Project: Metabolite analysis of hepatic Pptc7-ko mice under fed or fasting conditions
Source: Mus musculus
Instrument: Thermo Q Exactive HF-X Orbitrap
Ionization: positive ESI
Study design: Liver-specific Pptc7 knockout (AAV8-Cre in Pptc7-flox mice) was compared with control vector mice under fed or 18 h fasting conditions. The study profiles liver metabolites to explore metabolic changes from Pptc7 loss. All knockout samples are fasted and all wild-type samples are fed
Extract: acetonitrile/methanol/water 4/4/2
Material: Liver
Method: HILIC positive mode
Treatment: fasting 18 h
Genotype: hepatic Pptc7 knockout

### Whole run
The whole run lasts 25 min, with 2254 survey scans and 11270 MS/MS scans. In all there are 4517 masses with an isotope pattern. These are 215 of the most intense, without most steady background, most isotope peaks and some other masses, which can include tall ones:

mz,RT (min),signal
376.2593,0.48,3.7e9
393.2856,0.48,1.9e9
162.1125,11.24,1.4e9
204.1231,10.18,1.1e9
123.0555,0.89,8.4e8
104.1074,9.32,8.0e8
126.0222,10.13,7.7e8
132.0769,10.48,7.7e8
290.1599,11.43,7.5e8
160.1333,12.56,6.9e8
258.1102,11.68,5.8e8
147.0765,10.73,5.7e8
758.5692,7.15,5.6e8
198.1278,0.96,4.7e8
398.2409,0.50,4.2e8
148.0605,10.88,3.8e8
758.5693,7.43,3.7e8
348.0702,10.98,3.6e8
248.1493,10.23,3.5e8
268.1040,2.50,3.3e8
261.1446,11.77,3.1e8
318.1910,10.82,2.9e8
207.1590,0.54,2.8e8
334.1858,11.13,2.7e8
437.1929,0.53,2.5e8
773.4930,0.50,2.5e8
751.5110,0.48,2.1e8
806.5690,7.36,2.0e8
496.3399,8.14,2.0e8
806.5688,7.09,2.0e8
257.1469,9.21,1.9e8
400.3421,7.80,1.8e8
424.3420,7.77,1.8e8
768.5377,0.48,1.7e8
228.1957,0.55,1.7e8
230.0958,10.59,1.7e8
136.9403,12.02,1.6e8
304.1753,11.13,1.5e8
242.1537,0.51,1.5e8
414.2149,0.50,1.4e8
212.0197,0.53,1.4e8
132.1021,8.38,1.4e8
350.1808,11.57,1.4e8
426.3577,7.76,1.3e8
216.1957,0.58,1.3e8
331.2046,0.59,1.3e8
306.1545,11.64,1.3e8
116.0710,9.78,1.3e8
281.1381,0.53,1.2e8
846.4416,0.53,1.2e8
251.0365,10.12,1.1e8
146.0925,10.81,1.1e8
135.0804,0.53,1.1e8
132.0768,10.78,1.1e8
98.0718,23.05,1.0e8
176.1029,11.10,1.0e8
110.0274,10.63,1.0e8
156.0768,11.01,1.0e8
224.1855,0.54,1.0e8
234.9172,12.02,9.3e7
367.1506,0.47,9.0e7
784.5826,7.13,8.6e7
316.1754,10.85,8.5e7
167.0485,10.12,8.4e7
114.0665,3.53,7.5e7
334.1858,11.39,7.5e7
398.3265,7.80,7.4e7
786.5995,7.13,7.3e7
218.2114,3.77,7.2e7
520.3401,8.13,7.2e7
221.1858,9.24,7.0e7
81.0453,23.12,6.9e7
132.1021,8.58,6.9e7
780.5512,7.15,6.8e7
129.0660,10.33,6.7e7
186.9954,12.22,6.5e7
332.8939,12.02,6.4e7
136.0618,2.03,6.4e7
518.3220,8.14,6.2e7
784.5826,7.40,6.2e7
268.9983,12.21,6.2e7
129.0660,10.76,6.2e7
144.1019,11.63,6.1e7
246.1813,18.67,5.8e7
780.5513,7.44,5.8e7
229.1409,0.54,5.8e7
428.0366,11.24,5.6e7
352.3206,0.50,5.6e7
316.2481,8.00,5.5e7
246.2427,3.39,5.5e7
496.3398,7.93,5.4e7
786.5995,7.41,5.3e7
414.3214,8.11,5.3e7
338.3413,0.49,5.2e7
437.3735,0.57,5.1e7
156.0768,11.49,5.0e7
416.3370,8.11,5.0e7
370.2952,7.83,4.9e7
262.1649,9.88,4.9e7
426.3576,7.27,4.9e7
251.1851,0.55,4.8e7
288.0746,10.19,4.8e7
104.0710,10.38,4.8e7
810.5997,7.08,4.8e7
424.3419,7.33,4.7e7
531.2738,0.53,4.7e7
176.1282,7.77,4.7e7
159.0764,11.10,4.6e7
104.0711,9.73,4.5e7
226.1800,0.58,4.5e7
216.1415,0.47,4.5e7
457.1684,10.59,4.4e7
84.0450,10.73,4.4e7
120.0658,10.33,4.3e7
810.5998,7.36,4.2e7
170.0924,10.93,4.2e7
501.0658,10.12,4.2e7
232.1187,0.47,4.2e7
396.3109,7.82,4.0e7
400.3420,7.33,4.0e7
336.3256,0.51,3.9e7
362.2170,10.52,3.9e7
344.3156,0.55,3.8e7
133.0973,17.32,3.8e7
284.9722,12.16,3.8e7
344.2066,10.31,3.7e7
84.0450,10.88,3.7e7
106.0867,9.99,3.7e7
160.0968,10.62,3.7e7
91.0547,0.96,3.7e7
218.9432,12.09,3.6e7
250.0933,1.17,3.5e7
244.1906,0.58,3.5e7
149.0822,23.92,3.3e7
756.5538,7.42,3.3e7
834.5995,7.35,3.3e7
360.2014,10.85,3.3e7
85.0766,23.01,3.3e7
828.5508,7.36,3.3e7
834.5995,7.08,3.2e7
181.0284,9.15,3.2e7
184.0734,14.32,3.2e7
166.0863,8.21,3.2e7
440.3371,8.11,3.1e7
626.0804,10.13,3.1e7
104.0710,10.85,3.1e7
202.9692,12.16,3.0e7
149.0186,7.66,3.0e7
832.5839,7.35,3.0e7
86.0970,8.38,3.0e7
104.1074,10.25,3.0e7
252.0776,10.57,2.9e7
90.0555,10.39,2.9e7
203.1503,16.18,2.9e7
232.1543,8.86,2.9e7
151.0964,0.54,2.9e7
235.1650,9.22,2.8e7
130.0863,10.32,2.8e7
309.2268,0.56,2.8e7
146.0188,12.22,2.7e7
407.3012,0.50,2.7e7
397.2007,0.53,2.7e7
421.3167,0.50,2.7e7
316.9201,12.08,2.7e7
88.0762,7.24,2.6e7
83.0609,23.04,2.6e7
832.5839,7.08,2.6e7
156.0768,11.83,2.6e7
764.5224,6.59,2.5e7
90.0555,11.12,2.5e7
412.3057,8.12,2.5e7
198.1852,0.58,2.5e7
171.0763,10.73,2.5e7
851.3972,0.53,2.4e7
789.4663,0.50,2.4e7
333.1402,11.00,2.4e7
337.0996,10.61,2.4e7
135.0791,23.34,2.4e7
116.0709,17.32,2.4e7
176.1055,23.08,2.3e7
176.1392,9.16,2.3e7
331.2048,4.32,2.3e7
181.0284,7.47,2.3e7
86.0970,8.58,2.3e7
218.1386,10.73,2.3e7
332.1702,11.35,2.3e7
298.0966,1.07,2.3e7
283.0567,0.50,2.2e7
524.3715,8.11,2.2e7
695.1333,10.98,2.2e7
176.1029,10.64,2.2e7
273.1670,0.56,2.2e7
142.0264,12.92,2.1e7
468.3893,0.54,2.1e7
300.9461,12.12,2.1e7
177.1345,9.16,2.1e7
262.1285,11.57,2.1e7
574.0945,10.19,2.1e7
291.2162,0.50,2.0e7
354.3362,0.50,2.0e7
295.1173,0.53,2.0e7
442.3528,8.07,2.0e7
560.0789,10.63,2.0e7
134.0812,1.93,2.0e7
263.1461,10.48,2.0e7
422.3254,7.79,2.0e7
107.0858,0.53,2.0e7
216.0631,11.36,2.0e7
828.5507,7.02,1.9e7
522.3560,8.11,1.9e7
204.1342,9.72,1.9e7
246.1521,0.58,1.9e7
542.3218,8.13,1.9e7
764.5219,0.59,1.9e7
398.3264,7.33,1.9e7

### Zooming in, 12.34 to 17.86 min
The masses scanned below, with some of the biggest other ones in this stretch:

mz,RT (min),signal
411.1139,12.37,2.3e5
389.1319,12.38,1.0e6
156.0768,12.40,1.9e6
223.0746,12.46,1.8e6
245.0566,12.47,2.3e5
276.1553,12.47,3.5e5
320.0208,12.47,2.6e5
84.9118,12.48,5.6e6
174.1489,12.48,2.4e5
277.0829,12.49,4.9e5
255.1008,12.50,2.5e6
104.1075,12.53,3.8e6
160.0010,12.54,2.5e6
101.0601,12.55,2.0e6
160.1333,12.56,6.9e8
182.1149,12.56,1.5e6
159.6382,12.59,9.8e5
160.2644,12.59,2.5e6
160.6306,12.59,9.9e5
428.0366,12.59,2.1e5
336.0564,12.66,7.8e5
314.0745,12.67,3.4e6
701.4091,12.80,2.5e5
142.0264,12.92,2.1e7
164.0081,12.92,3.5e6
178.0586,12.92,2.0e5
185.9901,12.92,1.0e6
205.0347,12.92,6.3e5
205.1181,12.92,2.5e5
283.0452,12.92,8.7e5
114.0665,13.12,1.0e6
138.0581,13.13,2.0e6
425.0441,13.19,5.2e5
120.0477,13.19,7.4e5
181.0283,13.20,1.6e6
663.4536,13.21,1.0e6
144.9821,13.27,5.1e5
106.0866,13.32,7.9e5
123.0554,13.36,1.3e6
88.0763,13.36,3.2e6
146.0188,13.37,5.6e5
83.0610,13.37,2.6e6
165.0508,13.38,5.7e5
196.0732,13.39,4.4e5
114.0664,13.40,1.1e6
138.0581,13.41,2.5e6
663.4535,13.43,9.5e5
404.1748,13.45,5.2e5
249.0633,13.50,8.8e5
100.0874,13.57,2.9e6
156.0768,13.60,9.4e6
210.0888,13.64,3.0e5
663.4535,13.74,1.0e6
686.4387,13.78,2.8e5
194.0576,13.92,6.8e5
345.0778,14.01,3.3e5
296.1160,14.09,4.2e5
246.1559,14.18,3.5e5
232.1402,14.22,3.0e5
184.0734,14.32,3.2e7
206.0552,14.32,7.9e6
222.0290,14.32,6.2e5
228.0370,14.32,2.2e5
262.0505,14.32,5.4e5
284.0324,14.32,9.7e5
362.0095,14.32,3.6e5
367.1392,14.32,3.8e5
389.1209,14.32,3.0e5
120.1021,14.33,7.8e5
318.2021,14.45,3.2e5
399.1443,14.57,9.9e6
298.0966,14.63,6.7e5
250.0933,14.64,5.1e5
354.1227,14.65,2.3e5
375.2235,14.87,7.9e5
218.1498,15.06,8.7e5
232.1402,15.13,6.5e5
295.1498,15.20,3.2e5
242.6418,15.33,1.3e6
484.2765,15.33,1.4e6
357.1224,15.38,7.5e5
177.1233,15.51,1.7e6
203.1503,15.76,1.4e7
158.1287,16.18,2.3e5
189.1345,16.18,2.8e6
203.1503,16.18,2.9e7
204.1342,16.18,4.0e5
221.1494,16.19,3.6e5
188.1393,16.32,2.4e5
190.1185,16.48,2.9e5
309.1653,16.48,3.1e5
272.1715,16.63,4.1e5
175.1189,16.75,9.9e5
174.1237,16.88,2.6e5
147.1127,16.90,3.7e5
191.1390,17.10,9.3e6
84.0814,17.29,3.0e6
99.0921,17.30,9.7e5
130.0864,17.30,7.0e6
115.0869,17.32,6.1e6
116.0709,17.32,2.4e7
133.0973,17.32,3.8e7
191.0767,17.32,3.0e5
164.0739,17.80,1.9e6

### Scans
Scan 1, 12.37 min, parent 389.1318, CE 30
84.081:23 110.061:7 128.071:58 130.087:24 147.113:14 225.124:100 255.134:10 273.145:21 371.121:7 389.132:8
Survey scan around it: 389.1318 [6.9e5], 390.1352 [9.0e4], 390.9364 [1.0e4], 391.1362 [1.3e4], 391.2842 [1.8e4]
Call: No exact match. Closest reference: fructosyl-lysine, NC(CCCCNCC(=O)C(O)C(O)C(O)CO)C(=O)O ([M+H]+ 309.1656), shifted by +79.9663 (+HO3P). Ion C12H26N2O10P+, neutral C12H25N2O10P. Treat the relationship as a lead only.
Peak assignments: 389.132 = C12H26N2O10P+ (precursor); 225.124 = C11H17N2O3+; 147.113 = C6H15N2O2+; 130.087 = C6H12NO2+; 128.071 = C6H10NO2+; 110.061 = C6H8NO+; 84.081 = C5H10N+

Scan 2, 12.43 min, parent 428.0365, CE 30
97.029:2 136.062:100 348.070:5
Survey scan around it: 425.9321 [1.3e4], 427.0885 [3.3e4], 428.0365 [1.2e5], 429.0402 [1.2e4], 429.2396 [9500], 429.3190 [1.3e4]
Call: Adenosine 5'-diphosphate, C10H15N5O10P2, [M+H]+, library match (level 2). SMILES Nc1ncnc2c1ncn2C1OC(COP(=O)(O)OP(=O)(O)O)C(O)C1O Could also be Adenosine 3',5'-diphosphate (Nc1ncnc2c1ncn2C1OC(COP(=O)(O)O)C(OP(=O)(O)O)C1O). Class: Nucleosides, nucleotides, and analogues > Purine nucleotides.
Peak assignments: 136.062 = C5H6N5+; 97.029 = C5H5O2+

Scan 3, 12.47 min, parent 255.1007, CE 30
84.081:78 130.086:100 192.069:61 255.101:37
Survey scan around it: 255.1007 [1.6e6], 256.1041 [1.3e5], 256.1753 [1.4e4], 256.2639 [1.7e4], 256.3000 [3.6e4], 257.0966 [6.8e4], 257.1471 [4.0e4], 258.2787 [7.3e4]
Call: Likely formula C8H18N2O5S ([M+H]+, ion C8H19N2O5S+). Estimated probability 0.99. Class: Carboxylic acids and derivatives.
Peak assignments: 255.101 = C8H19N2O5S+ (precursor); 192.069 = C7H14NO3S+ (CH5NO2 lost); 130.086 = C6H12NO2+ (C2H7NO3S lost); 84.081 = C5H10N+ (C3H9NO5S lost)
Structure candidates for C8H18N2O5S [M+H]+, most likely first: NC(CCCCNCCS(=O)(=O)O)C(=O)O (in silico) 23%; something else 77%

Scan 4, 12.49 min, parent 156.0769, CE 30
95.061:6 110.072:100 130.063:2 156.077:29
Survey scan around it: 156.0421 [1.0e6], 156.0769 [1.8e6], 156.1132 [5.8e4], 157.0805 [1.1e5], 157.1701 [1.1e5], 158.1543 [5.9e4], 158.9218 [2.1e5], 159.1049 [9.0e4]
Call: Best structure, with high confidence: histidine, NC(Cc1c[nH]cn1)C(=O)O (C6H9N3O2, [M+H]+). Estimated probability 0.91. Class: Carboxylic acids and derivatives.
Peak assignments: 156.077 = C6H10N3O2+ (precursor); 110.072 = C5H8N3+ histidine immonium; 95.061 = C5H7N2+ (CH3NO2 lost)
Structure candidates for C6H9N3O2 [M+H]+, most likely first: histidine, NC(Cc1c[nH]cn1)C(=O)O 91%; something else 9%

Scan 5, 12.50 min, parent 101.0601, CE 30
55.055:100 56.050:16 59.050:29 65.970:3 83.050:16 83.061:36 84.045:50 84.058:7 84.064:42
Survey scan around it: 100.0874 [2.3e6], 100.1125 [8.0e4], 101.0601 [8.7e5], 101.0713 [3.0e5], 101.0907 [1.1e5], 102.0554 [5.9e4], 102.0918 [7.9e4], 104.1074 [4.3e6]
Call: Likely formula C5H8O2 ([M+H]+, ion C5H9O2+). Estimated probability 0.91.
Peak assignments: 83.050 = C5H7O+ (H2O lost); 59.050 = C3H7O+ (C2H2O lost); 55.055 = C4H7+ (CH2O2 lost)
Structure candidates for C5H8O2 [M+H]+, most likely first: 5-valerolactone, O=C1CCCCO1 26%; something else 74%

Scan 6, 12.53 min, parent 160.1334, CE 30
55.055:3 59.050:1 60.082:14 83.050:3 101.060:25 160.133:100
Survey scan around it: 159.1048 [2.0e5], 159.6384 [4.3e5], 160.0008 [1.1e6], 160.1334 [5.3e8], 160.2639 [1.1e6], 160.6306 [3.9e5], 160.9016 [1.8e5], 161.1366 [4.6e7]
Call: Composition C8H18NO2+; not identified further. Estimated probability 1.00.
Peak assignments: 160.133 = C8H18NO2+ (precursor); 101.060 = C5H9O2+ (C3H9N lost); 83.050 = C5H7O+; 60.082 = C3H10N+ (C5H8O2 lost); 55.055 = C4H7+ (C4H11NO2 lost)

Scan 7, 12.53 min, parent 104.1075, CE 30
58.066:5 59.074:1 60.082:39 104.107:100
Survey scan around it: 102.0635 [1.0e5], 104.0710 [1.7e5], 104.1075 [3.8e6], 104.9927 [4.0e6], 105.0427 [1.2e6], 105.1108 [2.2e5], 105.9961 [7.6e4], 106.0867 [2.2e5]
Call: Best structure, with high confidence: Choline, C[N+](C)(C)CCO (C5H14NO, [M]+). Estimated probability 0.93. Class: Organonitrogen compounds.
Peak assignments: 104.107 = C5H14NO+ (precursor); 60.082 = C3H10N+ protonated trimethylamine; 58.066 = C3H8N+ dimethyliminium
Structure candidates for C5H14NO [M]+, most likely first: Choline, C[N+](C)(C)CCO 93%; something else 7%

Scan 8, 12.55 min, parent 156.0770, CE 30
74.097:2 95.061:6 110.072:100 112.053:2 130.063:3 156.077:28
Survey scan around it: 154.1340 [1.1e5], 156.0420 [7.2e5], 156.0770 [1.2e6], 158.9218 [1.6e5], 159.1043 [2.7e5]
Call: Best structure, with high confidence: histidine, NC(Cc1c[nH]cn1)C(=O)O (C6H9N3O2, [M+H]+). Estimated probability 0.91. Class: Carboxylic acids and derivatives.
Peak assignments: 156.077 = C6H10N3O2+ (precursor); 110.072 = C5H8N3+ histidine immonium; 95.061 = C5H7N2+ (CH3NO2 lost)
Structure candidates for C6H9N3O2 [M+H]+, most likely first: histidine, NC(Cc1c[nH]cn1)C(=O)O 91%; something else 9%

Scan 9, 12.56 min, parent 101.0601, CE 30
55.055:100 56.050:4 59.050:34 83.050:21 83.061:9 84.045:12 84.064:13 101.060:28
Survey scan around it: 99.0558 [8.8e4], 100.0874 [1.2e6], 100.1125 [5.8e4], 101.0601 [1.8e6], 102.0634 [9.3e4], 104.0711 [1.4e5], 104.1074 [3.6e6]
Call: Comes out with scan 6, whose fragments include this mass, so it may be a piece broken off in the ion source. Without that clue: Likely formula C5H8O2 ([M+H]+, ion C5H9O2+). Estimated probability 0.91.
Peak assignments: 101.060 = C5H9O2+ (precursor); 83.050 = C5H7O+ (H2O lost); 59.050 = C3H7O+ (C2H2O lost); 55.055 = C4H7+ (CH2O2 lost)
Structure candidates for C5H8O2 [M+H]+, most likely first: 5-valerolactone, O=C1CCCCO1 26%; something else 74%

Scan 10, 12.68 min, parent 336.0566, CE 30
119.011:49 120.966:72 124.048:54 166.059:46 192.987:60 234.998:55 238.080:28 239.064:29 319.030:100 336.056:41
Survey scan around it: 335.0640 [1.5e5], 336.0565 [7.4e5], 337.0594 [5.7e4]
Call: Likely formula C8H16N3O8P ([M+Na]+, ion C8H16N3NaO8P+). Estimated probability 0.95.
Peak assignments: 336.056 = C8H16N3NaO8P+ (precursor); 239.064 = C8H12N2NaO5+ (H4NO3P lost); 238.080 = C8H13N3NaO4+ (H3PO4 lost); 192.987 = C3H7NaO6P+ (C5H9N3O2 lost); 166.059 = C5H9N3NaO2+ (C3H7O6P lost); 124.048 = C3H7N3NaO+; 119.011 = C5H4NaO2+
Structure candidates for C8H16N3O8P [M+Na]+, most likely first: Phosphoribosylformylglycineamidine, NC(CNC=O)=NC1OC(COP(=O)(O)O)C(O)C1O 40%; phosphoribosylformylglycinamidine, N=C(N)CN(C=O)C1OC(COP(=O)(O)O)C(O)C1O 6%; N=C(N)CC(=O)NC1OC(COP(=O)(O)O)C(O)C1O (in silico) 4%; something else 50%

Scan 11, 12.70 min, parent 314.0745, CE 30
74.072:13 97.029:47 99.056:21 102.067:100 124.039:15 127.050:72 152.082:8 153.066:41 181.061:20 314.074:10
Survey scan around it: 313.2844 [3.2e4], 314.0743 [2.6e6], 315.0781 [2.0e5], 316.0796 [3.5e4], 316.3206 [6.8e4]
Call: Comes out with scan 10, and the two masses fit one molecule, C8H16N3O8P, as [M+Na]+ there and [M+H]+ here. The ion is then C8H17N3O8P+.
Peak assignments: 314.074 = C8H17N3O8P+ (precursor); 153.066 = C7H9N2O2+; 152.082 = C7H10N3O+; 127.050 = C5H7N2O2+ (C3H10NO6P lost); 124.039 = C6H6NO2+; 102.067 = C3H8N3O+; 99.056 = C4H7N2O+; 97.029 = C5H5O2+
Structure candidates for C8H16N3O8P [M+H]+, most likely first: Phosphoribosylformylglycineamidine, NC(CNC=O)=NC1OC(COP(=O)(O)O)C(O)C1O 41%; phosphoribosylformylglycinamidine, N=C(N)CN(C=O)C1OC(COP(=O)(O)O)C(O)C1O 5%; something else 54%

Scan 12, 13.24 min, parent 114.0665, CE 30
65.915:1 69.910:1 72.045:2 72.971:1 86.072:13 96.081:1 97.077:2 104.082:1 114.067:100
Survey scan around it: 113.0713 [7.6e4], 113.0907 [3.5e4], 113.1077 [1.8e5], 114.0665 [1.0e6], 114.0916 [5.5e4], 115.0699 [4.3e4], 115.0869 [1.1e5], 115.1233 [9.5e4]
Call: Tentatively Creatinine, CN1CC(=O)NC1=N or a related isomer (C4H7N3O, [M+H]+). Estimated probability 0.53. Class: Carboxylic acids and derivatives.
Peak assignments: 114.067 = C4H8N3O+ (precursor); 86.072 = C3H8N3+ (CO lost); 72.045 = C3H6NO+ (CH2N2 lost)
Structure candidates, most likely first: Creatinine, CN1CC(=O)NC1=N as [M+H]+ 37%; Creatine, CN(CC(=O)O)C(=N)N as [M+H-H2O]+ 7%; something else 56%

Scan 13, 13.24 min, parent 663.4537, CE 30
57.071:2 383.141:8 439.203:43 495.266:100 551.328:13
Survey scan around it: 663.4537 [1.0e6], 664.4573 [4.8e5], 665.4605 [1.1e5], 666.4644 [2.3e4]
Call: Composition C42H64O4P+; not identified further.

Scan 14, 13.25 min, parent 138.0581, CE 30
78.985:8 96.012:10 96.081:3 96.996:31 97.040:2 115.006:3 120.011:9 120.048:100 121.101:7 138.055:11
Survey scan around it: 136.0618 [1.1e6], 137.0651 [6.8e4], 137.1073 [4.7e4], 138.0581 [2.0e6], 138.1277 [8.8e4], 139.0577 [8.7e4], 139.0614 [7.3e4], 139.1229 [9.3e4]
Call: Neutral losses: H2O to 120.048.

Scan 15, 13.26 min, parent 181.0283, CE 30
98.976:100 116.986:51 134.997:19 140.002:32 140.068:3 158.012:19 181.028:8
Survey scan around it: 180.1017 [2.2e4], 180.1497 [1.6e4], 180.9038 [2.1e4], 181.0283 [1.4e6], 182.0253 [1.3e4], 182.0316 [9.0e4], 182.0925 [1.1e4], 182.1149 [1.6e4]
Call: Likely calcium adduct ion: CaC6H9N2O2+. Estimated probability 0.89.

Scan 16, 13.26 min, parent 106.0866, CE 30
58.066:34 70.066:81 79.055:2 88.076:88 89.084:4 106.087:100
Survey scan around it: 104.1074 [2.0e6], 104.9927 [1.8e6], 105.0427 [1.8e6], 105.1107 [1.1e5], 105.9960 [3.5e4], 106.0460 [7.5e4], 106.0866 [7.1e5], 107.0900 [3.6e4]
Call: Likely Diethanolamine, OCCNCCO (C4H11NO2, [M+H]+). Estimated probability 0.71. Class: Organonitrogen compounds.
Peak assignments: 106.087 = C4H12NO2+ (precursor); 88.076 = C4H10NO+ (H2O lost); 70.066 = C4H8N+ (2 H2O lost); 58.066 = C3H8N+ (CH4O2 lost)
Structure candidates for C4H11NO2 [M+H]+, most likely first: Diethanolamine, OCCNCCO 71%; something else 29%

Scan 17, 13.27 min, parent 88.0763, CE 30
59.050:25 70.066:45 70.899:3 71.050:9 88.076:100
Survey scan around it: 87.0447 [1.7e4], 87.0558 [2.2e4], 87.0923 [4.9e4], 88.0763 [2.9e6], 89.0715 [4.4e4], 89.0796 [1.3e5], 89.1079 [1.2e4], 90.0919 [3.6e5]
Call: Likely formula C4H9NO ([M+H]+, ion C4H10NO+). Estimated probability 0.86.
Peak assignments: 88.076 = C4H10NO+ (precursor); 71.050 = C4H7O+ (NH3 lost); 70.066 = C4H8N+ (H2O lost); 59.050 = C3H7O+ (CH3N lost)
Structure candidates for C4H9NO [M+H]+, most likely first: 3-aminobut-3-en-2-ol, C=C(N)C(C)O 12%; 1-aminobut-3-en-1-ol, C=CCC(N)O 4%; 2-methylazetidin-2-ol, CC1(O)CCN1 4%; something else 80%

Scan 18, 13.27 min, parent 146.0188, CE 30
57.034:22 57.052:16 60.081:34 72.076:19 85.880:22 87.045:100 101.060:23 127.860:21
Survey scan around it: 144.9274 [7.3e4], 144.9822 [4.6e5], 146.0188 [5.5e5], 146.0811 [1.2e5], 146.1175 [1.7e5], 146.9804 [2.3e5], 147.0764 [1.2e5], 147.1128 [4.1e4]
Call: No annotation.

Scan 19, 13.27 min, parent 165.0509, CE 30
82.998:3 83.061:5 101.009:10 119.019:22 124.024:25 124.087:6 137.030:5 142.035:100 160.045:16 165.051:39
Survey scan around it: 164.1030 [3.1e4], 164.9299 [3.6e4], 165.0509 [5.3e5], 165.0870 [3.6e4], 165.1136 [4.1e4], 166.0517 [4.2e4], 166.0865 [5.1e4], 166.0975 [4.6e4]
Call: Likely magnesium adduct ion: MgC6H9N2O2+. Estimated probability 0.94.

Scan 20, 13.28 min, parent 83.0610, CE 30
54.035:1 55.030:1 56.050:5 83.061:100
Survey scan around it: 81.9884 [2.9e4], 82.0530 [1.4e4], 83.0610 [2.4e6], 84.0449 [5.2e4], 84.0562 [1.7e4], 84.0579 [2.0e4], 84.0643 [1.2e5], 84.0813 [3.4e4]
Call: Tentative composition C4H7N2+. Estimated probability 0.83. Class: Azoles.
Peak assignments: 83.061 = C4H7N2+ (precursor); 56.050 = C3H6N+ (HCN lost); 55.030 = C2H3N2+ (C2H4 lost); 54.035 = C3H4N+ (CH3N lost)
Structure candidates for C4H6N2 [M+H]+, most likely first: Fomepizole, Cc1cn[nH]c1 32%; 4-methylimidazole, Cc1cnc[nH]1 12%; 1-Methylimidazole, Cn1ccnc1 4%; 2-Methylimidazole, Cc1ncc[nH]1 4%; something else 48%

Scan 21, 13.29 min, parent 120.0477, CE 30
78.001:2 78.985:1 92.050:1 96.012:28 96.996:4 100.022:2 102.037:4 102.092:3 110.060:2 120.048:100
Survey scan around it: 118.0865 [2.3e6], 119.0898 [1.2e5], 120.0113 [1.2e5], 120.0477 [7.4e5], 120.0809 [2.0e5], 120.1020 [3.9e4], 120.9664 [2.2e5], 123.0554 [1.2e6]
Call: Neutral losses: H2O to 102.037.

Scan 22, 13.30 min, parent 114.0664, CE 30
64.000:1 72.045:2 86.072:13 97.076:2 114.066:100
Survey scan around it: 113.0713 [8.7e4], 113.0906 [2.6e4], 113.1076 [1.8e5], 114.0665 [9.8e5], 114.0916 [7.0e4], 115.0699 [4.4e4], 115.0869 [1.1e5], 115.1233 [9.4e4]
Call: Likely formula C4H7N3O ([M+H]+, ion C4H8N3O+). Estimated probability 0.84.
Peak assignments: 114.066 = C4H8N3O+ (precursor); 86.072 = C3H8N3+ (CO lost); 72.045 = C3H6NO+ (CH2N2 lost)
Structure candidates for C4H7N3O [M+H]+, most likely first: Creatinine, Cn1cc(O)nc1N 26%; something else 74%

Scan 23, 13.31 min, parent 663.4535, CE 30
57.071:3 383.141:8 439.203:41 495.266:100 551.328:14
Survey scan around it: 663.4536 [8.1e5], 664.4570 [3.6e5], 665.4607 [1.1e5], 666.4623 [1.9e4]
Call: Composition C42H64O4P+; not identified further.

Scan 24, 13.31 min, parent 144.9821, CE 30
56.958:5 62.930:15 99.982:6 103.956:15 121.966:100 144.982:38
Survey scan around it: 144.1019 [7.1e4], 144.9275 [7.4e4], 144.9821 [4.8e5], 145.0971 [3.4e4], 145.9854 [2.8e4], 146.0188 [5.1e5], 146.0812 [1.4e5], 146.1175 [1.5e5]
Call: Reads as inorganic or metal-containing ion. Estimated probability 0.65.

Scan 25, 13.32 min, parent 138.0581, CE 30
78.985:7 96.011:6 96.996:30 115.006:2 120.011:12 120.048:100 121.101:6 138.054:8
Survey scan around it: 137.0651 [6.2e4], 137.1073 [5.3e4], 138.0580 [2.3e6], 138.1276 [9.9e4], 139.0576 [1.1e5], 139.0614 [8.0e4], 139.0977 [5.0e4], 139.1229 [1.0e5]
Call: Neutral losses: H2O to 120.048. Candidate ion formulas, none certain: C4H12NO2S+ 0.80. If right, neutral C4H11NO2S, [M+H]+. Under C4H12NO2S+: assigned ions: 120.048 C4H10NOS+, 96.011 CH6NO2S+, 78.985 CH3O2S+.

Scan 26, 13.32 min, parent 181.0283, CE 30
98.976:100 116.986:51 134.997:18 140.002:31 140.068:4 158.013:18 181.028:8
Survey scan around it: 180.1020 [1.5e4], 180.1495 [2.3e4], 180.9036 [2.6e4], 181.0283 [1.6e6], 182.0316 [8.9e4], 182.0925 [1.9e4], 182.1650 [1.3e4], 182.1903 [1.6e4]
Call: Likely calcium adduct ion: CaC6H9N2O2+. Estimated probability 0.89.

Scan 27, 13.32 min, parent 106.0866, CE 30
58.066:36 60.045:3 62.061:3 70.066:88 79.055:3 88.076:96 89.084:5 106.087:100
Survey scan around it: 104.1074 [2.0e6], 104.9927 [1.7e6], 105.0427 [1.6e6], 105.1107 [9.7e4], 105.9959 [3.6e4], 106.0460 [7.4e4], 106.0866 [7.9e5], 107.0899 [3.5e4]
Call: [M+H]+ of C4H11NO2; best candidate, uncertain: Diethanolamine, OCCNCCO. Estimated probability 0.62.
Peak assignments: 106.087 = C4H12NO2+ (precursor); 88.076 = C4H10NO+ (H2O lost); 70.066 = C4H8N+ (2 H2O lost); 58.066 = C3H8N+ (CH4O2 lost)
Structure candidates for C4H11NO2 [M+H]+, most likely first: Diethanolamine, OCCNCCO 62%; something else 38%

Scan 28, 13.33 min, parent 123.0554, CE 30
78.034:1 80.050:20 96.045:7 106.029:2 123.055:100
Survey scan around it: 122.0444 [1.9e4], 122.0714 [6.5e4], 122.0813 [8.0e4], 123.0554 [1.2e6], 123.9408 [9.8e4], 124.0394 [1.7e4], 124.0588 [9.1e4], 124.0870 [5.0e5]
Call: [M+H]+ of C6H6N2O; best candidate, uncertain: Nicotinamide, NC(=O)c1cccnc1. Estimated probability 0.64. Class: Pyridines and derivatives.
Peak assignments: 123.055 = C6H7N2O+ (precursor); 106.029 = C6H4NO+ (NH3 lost); 96.045 = C5H6NO+ (HCN lost); 80.050 = C5H6N+ (HNCO lost)
Structure candidates for C6H6N2O [M+H]+, most likely first: Nicotinamide, NC(=O)c1cccnc1 64%; something else 36%

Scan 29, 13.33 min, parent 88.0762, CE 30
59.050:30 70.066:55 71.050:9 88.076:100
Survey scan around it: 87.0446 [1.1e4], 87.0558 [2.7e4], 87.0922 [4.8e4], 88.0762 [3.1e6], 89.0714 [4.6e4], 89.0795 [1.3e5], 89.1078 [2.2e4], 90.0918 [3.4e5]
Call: Likely formula C4H9NO ([M+H]+, ion C4H10NO+). Estimated probability 0.86.
Peak assignments: 88.076 = C4H10NO+ (precursor); 71.050 = C4H7O+ (NH3 lost); 70.066 = C4H8N+ (H2O lost); 59.050 = C3H7O+ (CH3N lost)
Structure candidates for C4H9NO [M+H]+, most likely first: 3-aminobut-3-en-2-ol, C=C(N)C(C)O 12%; 1-aminobut-3-en-1-ol, C=CCC(N)O 4%; 2-methylazetidin-2-ol, CC1(O)CCN1 4%; something else 80%

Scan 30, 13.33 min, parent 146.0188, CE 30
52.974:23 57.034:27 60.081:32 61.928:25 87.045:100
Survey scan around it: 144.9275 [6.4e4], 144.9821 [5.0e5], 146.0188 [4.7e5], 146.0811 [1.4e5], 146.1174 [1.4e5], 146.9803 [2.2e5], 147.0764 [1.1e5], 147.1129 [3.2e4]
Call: No annotation.

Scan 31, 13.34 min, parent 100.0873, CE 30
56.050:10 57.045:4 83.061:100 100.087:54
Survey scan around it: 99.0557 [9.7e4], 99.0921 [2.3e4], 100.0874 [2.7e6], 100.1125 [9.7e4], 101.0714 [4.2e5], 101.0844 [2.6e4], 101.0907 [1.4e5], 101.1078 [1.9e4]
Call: Likely formula C4H9N3 ([M+H]+, ion C4H10N3+). Estimated probability 0.80.
Peak assignments: 100.087 = C4H10N3+ (precursor); 83.061 = C4H7N2+ (NH3 lost); 56.050 = C3H6N+ (CH4N2 lost)

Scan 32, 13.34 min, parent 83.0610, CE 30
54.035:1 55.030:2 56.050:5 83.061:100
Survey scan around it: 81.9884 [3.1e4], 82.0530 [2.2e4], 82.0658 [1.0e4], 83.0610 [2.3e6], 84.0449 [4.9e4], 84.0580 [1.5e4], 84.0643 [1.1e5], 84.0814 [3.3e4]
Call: Tentative composition C4H7N2+. Estimated probability 0.83. Class: Azoles.
Peak assignments: 83.061 = C4H7N2+ (precursor); 56.050 = C3H6N+ (HCN lost); 55.030 = C2H3N2+ (C2H4 lost); 54.035 = C3H4N+ (CH3N lost)
Structure candidates for C4H6N2 [M+H]+, most likely first: Fomepizole, Cc1cn[nH]c1 32%; 4-methylimidazole, Cc1cnc[nH]1 12%; 1-Methylimidazole, Cn1ccnc1 4%; 2-Methylimidazole, Cc1ncc[nH]1 4%; something else 48%

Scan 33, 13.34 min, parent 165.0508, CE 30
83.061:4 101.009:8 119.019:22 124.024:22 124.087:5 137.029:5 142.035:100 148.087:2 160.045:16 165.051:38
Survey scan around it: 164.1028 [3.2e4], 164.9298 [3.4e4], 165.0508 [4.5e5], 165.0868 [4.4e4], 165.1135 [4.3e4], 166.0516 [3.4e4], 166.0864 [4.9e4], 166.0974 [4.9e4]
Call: Likely magnesium adduct ion: MgC6H9N2O2+. Estimated probability 0.94.

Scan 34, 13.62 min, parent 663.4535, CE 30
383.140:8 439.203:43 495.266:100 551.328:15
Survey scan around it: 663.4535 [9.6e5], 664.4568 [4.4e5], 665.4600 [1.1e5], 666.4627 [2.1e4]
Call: Composition C42H64O4P+; not identified further.

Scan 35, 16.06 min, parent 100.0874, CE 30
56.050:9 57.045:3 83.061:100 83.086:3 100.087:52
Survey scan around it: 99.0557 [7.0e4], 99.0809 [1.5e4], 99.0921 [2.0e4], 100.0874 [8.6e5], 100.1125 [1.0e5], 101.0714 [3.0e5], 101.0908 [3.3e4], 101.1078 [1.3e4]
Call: Neutral losses: NH3 to 83.061. By mass alone: 83.061 C4H7N2+.

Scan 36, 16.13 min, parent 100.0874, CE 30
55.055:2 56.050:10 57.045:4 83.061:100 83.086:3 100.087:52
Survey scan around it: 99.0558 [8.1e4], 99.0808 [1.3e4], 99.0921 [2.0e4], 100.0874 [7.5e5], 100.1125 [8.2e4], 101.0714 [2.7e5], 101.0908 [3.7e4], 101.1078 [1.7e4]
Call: Likely formula C4H9N3 ([M+H]+, ion C4H10N3+). Estimated probability 0.80.
Peak assignments: 100.087 = C4H10N3+ (precursor); 83.061 = C4H7N2+ (NH3 lost); 56.050 = C3H6N+ (CH4N2 lost)

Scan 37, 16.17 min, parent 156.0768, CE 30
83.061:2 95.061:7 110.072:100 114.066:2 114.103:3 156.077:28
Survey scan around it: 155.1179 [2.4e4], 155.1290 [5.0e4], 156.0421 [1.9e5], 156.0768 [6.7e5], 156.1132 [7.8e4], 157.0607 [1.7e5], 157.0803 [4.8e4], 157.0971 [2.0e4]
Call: Likely histidine, NC(Cc1c[nH]cn1)C(=O)O (C6H9N3O2, [M+H]+). Estimated probability 0.90. Class: Carboxylic acids and derivatives.
Peak assignments: 156.077 = C6H10N3O2+ (precursor); 110.072 = C5H8N3+ histidine immonium; 95.061 = C5H7N2+ (CH3NO2 lost)
Structure candidates for C6H9N3O2 [M+H]+, most likely first: histidine, NC(Cc1c[nH]cn1)C(=O)O 90%; something else 10%

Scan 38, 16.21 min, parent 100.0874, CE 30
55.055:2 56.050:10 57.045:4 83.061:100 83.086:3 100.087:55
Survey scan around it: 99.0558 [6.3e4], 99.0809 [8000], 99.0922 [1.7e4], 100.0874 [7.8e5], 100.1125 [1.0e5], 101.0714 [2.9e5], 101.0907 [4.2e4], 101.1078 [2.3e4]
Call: Likely formula C4H9N3 ([M+H]+, ion C4H10N3+). Estimated probability 0.80.
Peak assignments: 100.087 = C4H10N3+ (precursor); 83.061 = C4H7N2+ (NH3 lost); 57.045 = C2H5N2+ (C2H5N lost); 56.050 = C3H6N+ (CH4N2 lost)

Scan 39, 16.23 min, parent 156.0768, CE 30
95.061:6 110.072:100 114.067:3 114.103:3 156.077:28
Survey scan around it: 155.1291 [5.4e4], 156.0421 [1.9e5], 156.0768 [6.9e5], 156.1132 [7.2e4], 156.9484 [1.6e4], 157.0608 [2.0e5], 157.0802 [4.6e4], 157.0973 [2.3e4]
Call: Likely histidine, NC(Cc1c[nH]cn1)C(=O)O (C6H9N3O2, [M+H]+). Estimated probability 0.90. Class: Carboxylic acids and derivatives.
Peak assignments: 156.077 = C6H10N3O2+ (precursor); 110.072 = C5H8N3+ histidine immonium; 95.061 = C5H7N2+ (CH3NO2 lost)
Structure candidates for C6H9N3O2 [M+H]+, most likely first: histidine, NC(Cc1c[nH]cn1)C(=O)O 90%; something else 10%

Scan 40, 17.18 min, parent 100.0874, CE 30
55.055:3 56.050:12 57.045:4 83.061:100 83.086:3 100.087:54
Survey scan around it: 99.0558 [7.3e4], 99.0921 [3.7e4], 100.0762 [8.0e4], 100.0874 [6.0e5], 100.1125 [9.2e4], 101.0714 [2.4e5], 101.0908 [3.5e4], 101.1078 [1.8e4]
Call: Likely formula C4H9N3 ([M+H]+, ion C4H10N3+). Estimated probability 0.80.
Peak assignments: 100.087 = C4H10N3+ (precursor); 83.061 = C4H7N2+ (NH3 lost); 56.050 = C3H6N+ (CH4N2 lost)

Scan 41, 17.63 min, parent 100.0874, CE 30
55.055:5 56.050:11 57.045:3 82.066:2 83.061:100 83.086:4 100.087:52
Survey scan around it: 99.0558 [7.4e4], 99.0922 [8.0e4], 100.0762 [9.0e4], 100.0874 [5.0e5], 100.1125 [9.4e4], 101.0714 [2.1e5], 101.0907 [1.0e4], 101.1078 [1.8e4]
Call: Likely formula C4H9N3 ([M+H]+, ion C4H10N3+). Estimated probability 0.80.
Peak assignments: 100.087 = C4H10N3+ (precursor); 83.061 = C4H7N2+ (NH3 lost); 56.050 = C3H6N+ (CH4N2 lost)

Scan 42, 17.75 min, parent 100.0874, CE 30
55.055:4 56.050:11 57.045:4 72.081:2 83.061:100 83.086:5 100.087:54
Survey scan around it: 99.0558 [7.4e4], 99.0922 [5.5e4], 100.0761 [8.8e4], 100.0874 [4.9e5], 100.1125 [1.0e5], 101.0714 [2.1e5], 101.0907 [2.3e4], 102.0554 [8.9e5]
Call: Neutral losses: NH3 to 83.061. By mass alone: 83.086 C6H11+, 83.061 C4H7N2+.

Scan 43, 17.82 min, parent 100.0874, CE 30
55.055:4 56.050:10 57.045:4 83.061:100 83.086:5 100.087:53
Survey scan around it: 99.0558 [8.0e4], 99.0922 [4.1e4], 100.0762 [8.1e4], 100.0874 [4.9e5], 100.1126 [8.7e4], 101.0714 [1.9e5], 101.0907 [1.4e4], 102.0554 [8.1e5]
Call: Neutral losses: NH3 to 83.061. By mass alone: 83.061 C4H7N2+.

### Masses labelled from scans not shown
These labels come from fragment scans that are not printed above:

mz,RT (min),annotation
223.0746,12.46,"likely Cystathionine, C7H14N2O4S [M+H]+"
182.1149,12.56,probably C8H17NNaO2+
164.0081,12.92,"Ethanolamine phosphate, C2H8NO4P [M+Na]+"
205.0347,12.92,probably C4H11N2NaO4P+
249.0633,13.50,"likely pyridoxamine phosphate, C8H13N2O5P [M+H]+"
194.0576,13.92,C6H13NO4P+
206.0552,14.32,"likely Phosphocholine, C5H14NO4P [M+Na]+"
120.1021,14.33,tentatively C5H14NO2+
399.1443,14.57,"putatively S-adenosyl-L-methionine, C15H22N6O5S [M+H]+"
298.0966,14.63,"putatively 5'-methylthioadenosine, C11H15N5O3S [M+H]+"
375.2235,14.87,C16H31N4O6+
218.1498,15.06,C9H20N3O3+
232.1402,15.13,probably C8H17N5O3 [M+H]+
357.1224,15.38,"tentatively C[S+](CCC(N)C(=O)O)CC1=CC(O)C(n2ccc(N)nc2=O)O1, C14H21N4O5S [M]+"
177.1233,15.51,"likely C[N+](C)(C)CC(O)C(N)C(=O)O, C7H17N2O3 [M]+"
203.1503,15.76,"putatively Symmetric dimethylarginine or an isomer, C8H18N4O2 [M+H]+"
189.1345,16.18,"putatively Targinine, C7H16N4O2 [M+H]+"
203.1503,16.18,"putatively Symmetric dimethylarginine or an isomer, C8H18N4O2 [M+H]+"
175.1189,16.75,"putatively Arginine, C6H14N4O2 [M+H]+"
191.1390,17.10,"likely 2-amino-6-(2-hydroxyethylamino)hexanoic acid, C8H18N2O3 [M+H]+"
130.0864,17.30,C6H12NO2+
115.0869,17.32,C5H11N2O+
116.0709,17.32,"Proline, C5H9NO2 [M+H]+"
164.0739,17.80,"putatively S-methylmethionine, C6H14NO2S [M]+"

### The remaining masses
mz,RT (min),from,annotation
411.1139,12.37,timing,probably [M+Na]+ of the molecule that gives 389.1319 (C12H25N2O10P)
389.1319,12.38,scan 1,probably C12H25N2O10P [M+H]+
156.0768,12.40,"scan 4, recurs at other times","histidine, C6H9N3O2 [M+H]+ (perhaps background, or a peak's tail)"
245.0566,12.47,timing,probably [M+Na]+ of the molecule that gives 223.0746 (likely Cystathionine)
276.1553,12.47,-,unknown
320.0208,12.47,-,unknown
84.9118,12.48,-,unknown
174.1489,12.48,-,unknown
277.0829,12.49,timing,probably [M+Na]+ of the molecule that gives 255.1008 (C8H18N2O5S)
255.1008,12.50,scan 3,probably C8H18N2O5S [M+H]+
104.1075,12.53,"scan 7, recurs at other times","Choline, C5H14NO [M]+ (perhaps background, or a peak's tail)"
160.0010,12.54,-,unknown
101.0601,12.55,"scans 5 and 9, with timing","C5H9O2+, probably an in-source fragment of the molecule that gives 160.1333 (C8H18NO2+)"
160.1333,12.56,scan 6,C8H18NO2+
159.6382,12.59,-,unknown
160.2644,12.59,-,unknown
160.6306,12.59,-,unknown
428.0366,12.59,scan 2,"putatively Adenosine 5'-diphosphate or an isomer, C10H15N5O10P2 [M+H]+"
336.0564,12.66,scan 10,probably C8H16N3O8P [M+Na]+
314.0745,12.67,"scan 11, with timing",probably [M+H]+ of the molecule that gives 336.0564 (C8H16N3O8P)
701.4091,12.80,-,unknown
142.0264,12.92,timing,probably [M+H]+ of the molecule that gives 164.0081 (Ethanolamine phosphate)
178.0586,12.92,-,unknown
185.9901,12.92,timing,probably [M+2Na-H]+ of the molecule that gives 164.0081 (Ethanolamine phosphate)
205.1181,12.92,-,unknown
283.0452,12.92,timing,probably [2M+H]+ of the molecule that gives 164.0081 (Ethanolamine phosphate)
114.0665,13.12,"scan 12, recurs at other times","tentatively Creatinine or an isomer, C4H7N3O [M+H]+ (perhaps background, or a peak's tail)"
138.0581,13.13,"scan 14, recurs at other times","unknown (perhaps background, or a peak's tail)"
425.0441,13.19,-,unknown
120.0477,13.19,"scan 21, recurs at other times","unknown (perhaps background, or a peak's tail)"
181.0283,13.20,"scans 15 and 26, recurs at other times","probably a calcium adduct ion (perhaps background, or a peak's tail)"
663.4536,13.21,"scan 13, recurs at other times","probably C42H64O4P+ (perhaps background, or a peak's tail)"
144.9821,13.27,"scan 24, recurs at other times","probably an inorganic or metal-containing ion (perhaps background, or a peak's tail)"
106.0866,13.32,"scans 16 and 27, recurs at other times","likely Diethanolamine, C4H11NO2 [M+H]+, usually a lab contaminant (perhaps background, or a peak's tail)"
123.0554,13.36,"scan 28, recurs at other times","tentatively Nicotinamide, C6H6N2O [M+H]+ (perhaps background, or a peak's tail)"
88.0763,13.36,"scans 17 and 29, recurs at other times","probably C4H9NO [M+H]+ (perhaps background, or a peak's tail)"
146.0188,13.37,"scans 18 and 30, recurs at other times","unknown (perhaps background, or a peak's tail)"
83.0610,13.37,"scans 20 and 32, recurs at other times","tentatively C4H7N2+ (perhaps background, or a peak's tail)"
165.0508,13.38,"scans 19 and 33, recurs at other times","probably a magnesium adduct ion (perhaps background, or a peak's tail)"
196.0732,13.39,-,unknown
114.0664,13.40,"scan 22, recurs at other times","probably C4H7N3O [M+H]+ (perhaps background, or a peak's tail)"
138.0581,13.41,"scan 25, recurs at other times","unknown (perhaps background, or a peak's tail)"
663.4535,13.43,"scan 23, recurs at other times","probably C42H64O4P+ (perhaps background, or a peak's tail)"
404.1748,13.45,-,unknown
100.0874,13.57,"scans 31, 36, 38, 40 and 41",probably C4H9N3 [M+H]+
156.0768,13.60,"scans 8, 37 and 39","histidine, C6H9N3O2 [M+H]+"
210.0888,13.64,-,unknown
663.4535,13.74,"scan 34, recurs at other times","probably C42H64O4P+ (perhaps background, or a peak's tail)"
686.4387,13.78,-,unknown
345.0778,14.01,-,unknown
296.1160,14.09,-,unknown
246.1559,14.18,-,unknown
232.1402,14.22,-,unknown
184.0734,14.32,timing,probably [M+H]+ of the molecule that gives 206.0552 (likely Phosphocholine)
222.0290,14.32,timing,probably [M+K]+ of the molecule that gives 206.0552 (likely Phosphocholine)
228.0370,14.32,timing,probably [M+2Na-H]+ of the molecule that gives 206.0552 (likely Phosphocholine)
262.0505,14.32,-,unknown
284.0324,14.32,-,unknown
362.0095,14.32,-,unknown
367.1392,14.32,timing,probably [2M+H]+ of the molecule that gives 206.0552 (likely Phosphocholine)
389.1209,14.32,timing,probably [2M+Na]+ of the molecule that gives 206.0552 (likely Phosphocholine)
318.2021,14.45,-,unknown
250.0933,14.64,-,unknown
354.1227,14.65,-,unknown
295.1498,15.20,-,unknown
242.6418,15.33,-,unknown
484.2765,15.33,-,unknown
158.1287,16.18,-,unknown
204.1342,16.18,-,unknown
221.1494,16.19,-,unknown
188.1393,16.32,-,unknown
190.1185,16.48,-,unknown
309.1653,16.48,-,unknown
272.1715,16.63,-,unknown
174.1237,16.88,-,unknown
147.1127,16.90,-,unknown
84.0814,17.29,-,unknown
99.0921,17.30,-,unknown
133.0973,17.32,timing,probably [M+NH4]+ of the molecule that gives 116.0709 (Proline)
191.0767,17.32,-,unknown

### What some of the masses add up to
- At 12.38 min, 2 masses probably come from one molecule, C12H25N2O10P: 389.1319 [M+H]+ and 411.1139 [M+Na]+.
- At 12.46 min, 2 masses probably come from one molecule, likely Cystathionine (C7H14N2O4S): 223.0746 [M+H]+ and 245.0566 [M+Na]+.
- At 12.50 min, 2 masses probably come from one molecule, C8H18N2O5S: 255.1008 [M+H]+ and 277.0829 [M+Na]+.
- At 12.66 min, 2 masses probably come from one molecule, C8H16N3O8P: 336.0564 [M+Na]+ and 314.0745 [M+H]+.
- At 12.92 min, 4 masses probably come from one molecule, Ethanolamine phosphate (C2H8NO4P): 164.0081 [M+Na]+, 142.0264 [M+H]+, 185.9901 [M+2Na-H]+ and 283.0452 [2M+H]+.
- At 14.32 min, 6 masses probably come from one molecule, likely Phosphocholine (C5H14NO4P): 206.0552 [M+Na]+, 184.0734 [M+H]+, 222.0290 [M+K]+, 228.0370 [M+2Na-H]+, 367.1392 [2M+H]+ and 389.1209 [2M+Na]+.
- At 17.32 min, 2 masses probably come from one molecule, Proline (C5H9NO2): 116.0709 [M+H]+ and 133.0973 [M+NH4]+.